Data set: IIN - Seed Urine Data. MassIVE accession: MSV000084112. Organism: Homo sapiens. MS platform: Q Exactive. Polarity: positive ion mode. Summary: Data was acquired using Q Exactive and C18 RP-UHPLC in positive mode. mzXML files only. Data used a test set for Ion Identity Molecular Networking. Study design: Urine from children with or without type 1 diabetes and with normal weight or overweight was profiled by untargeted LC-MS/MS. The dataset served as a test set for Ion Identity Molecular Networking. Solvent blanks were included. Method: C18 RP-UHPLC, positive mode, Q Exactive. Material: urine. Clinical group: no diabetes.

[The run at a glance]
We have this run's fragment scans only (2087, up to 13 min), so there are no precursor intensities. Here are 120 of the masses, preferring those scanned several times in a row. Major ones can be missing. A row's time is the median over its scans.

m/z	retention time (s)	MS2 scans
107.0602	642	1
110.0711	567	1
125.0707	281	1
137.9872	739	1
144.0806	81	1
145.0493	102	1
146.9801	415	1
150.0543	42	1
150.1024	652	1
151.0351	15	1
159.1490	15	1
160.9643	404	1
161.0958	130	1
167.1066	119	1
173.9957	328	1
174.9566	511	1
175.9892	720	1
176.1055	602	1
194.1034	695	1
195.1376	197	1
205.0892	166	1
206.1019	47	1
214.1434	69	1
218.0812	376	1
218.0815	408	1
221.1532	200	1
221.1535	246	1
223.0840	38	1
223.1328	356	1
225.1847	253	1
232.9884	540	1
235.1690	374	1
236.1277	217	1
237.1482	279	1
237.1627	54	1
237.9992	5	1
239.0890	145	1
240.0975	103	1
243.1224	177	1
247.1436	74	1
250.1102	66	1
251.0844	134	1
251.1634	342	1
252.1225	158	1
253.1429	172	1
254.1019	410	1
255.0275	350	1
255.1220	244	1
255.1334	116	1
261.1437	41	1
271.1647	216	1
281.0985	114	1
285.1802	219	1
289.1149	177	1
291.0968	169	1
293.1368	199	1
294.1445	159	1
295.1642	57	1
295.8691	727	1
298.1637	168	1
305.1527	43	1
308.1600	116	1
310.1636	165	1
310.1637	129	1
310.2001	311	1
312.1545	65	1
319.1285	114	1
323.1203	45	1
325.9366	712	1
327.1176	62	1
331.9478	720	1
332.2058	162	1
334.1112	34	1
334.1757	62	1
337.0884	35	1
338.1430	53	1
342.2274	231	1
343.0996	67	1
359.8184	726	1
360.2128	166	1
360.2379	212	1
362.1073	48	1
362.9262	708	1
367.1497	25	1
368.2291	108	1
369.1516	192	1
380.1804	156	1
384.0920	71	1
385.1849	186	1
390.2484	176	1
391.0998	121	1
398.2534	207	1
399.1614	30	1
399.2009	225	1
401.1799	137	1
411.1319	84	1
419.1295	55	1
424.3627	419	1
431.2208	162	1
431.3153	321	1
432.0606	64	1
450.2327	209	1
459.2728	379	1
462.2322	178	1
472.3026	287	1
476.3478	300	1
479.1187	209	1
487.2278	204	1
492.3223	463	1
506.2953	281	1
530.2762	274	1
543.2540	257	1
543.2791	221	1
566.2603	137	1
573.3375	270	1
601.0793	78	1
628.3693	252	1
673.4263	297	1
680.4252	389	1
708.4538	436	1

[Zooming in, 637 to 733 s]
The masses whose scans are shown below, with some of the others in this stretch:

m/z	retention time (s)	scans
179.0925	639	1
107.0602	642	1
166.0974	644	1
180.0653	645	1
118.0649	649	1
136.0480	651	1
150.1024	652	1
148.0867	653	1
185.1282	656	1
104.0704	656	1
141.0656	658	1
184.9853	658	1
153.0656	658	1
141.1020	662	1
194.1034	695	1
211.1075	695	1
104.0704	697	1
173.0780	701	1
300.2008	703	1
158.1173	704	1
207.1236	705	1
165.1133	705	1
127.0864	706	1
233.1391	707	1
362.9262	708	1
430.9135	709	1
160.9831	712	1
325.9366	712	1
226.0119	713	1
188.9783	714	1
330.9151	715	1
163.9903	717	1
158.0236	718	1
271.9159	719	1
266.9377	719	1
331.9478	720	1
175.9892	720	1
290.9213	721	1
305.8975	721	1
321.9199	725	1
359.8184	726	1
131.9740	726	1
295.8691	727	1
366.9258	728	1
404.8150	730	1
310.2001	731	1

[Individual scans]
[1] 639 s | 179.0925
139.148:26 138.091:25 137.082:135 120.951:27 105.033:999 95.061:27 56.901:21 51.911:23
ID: Mass differences fit C2H2O to 137.082. Tentative composition C8H11N4O+.

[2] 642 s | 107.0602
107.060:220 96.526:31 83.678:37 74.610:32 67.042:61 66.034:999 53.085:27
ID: Composition C6H7N2+; not identified further.

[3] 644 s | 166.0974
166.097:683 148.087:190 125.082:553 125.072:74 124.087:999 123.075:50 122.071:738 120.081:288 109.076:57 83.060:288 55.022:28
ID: Mass differences fit H2O to 148.087, C2H2O to 124.087. Ion C8H12N3O+, likely [M+H]+ of C8H11N3O; structure open.
Ranked candidates for C8H11N3O [M+H]+:
- N-[(2-methylpyrimidin-4-yl)methyl]acetamide, CC(=O)NCc1ccnc(C)n1, p=5%
- CC(=O)Cc1cnc(C)nc1N (in silico), p=5%
- Cc1ncc(CCC=O)c(N)n1 (in silico), p=3%
- other, p=87%

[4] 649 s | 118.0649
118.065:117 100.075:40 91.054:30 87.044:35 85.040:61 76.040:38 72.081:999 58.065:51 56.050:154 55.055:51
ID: Composition C8H8N+; not identified further. Some main peaks are unassigned, so the spectrum may be mixed.

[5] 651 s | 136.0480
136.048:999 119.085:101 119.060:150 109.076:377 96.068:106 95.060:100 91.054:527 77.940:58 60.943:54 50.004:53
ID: Composition C4H7N3NaO+; not identified further. Another ion of the same compound would help confirm this.

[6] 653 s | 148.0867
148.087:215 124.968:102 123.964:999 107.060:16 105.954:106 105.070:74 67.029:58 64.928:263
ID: Tentative composition C8H10N3+. Some main peaks are unassigned, so the spectrum may be mixed.

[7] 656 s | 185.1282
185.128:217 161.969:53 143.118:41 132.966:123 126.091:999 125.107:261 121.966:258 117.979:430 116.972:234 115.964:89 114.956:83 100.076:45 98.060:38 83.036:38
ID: Mass differences fit C2H4O2 to 125.107. Tentatively N-[3-(2-oxopyrrolidin-1-yl)propyl]acetamide, CC(=O)NCCCN1CCCC1=O (C9H16N2O2, [M+H]+). Likely class: Pyrrolidines.
Ranked candidates for C9H16N2O2 [M+H]+:
- N-[3-(2-oxopyrrolidin-1-yl)propyl]acetamide, CC(=O)NCCCN1CCCC1=O, p=69%
- other, p=31%

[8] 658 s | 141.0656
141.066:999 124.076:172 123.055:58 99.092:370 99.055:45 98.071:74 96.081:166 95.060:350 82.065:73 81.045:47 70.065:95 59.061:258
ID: Mass differences fit H2O to 123.055, C2H2O to 99.055, CH2O2 to 95.060, C2H4O2 to 81.045. Ion C6H9N2O2+, likely [M+H]+ of C6H8N2O2; structure open.
Ranked candidates for C6H8N2O2 [M+H]+:
- Methylimidazoleacetic acid, Cn1cnc(CC(=O)O)c1, p=45%
- imidazole propionate, O=C(O)CCc1c[nH]cn1, p=8%
- other, p=47%

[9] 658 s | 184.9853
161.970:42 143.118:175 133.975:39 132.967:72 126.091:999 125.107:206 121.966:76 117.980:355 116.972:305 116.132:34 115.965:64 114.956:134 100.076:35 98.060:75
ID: Likely inorganic or metal-containing ion.

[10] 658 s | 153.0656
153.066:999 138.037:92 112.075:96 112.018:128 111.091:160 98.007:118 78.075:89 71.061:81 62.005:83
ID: Tentative composition C7H9N2O2+.

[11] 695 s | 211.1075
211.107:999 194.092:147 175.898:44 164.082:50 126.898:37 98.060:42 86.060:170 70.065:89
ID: Ion C10H15N2O3+, likely [M+H]+ of C10H14N2O3; structure open. Likely class: Carboxylic acids and derivatives.
Ranked candidates for C10H14N2O3 [M+H]+:
- Cyclic-Pro-hyp, O=C1C2CC(O)CN2C(=O)C2CCCN12, p=42%
- Pelopurin A, O=C1C2CCCN2C(=O)C2(O)CCCN12, p=5%
- other, p=53%

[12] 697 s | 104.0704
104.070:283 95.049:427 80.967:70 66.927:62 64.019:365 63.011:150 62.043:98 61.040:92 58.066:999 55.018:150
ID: Ion C4H10NO2+, likely [M+H]+ of C4H9NO2; structure open. Likely class: Carboxylic acids and derivatives.
Ranked candidates for C4H9NO2 [M+H]+:
- 2-aminobutyric acid, CCC(N)C(=O)O, p=41%
- Dimethylglycine, CN(C)CC(=O)O, p=8%
- other, p=51%

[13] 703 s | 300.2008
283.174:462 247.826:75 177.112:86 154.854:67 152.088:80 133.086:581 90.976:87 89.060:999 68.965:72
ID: [M+NH4]+ of C12H26O7: Hexaethylene glycol, OCCOCCOCCOCCOCCOCCO, or an isomer much like it. Likely class: Organooxygen compounds.
Ranked candidates for C12H26O7 [M+NH4]+:
- Hexaethylene glycol, OCCOCCOCCOCCOCCOCCO, p=46%
- other, p=54%

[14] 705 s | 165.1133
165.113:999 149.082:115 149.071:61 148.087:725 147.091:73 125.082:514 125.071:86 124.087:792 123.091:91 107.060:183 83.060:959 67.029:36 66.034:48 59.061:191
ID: Composition C8H13N4+; not identified further.

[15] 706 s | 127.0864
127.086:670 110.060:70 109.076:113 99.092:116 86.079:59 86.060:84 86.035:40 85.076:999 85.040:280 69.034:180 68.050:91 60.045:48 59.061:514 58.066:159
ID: Composition C6H11N2O+; not identified further.

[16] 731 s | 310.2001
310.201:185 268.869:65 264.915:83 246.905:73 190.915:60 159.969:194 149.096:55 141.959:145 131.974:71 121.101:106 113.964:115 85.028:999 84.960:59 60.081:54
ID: Level 3: CAR 10:3 | C17H27NO4 | [M+H]+.

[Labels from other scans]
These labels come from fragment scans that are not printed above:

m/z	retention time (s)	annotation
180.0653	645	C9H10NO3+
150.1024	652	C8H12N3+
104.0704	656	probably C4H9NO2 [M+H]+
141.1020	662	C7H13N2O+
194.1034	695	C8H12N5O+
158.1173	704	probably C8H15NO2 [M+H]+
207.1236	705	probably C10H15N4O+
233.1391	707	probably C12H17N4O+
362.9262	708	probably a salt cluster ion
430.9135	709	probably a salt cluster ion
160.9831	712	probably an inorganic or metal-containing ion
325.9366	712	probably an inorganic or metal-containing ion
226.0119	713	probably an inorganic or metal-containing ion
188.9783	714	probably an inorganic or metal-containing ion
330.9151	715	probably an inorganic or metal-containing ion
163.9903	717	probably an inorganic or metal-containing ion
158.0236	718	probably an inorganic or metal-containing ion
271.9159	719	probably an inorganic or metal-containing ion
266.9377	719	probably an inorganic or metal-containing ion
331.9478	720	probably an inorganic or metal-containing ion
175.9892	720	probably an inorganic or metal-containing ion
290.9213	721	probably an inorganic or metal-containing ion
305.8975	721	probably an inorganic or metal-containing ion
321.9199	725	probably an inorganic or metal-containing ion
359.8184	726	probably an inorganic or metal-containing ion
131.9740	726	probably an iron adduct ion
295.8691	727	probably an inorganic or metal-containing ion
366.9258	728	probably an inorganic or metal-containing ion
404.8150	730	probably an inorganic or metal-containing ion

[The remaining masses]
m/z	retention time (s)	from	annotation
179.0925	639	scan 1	tentatively C8H11N4O+
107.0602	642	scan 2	C6H7N2+
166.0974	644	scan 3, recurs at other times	probably C8H11N3O [M+H]+ (perhaps background, or a peak's tail)
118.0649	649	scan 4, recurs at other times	probably C8H8N+ (the spectrum may be mixed) (perhaps background, or a peak's tail)
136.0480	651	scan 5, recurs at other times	probably C4H7N3NaO+ (perhaps background, or a peak's tail)
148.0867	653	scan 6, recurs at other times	tentatively C8H10N3+ (the spectrum may be mixed) (perhaps background, or a peak's tail)
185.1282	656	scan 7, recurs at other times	tentatively N-[3-(2-oxopyrrolidin-1-yl)propyl]acetamide, C9H16N2O2 [M+H]+ (perhaps background, or a peak's tail)
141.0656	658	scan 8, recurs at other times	probably C6H8N2O2 [M+H]+ (perhaps background, or a peak's tail)
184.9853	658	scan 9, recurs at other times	probably an inorganic or metal-containing ion (perhaps background, or a peak's tail)
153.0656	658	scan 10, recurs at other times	tentatively C7H9N2O2+ (perhaps background, or a peak's tail)
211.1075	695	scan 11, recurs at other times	probably C10H14N2O3 [M+H]+ (perhaps background, or a peak's tail)
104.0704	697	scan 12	probably C4H9NO2 [M+H]+
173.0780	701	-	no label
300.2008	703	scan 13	Hexaethylene glycol or an isomer, C12H26O7 [M+NH4]+, usually a lab contaminant
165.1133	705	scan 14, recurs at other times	C8H13N4+ (perhaps background, or a peak's tail)
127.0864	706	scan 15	C6H11N2O+
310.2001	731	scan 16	CAR 10:3, C17H27NO4 [M+H]+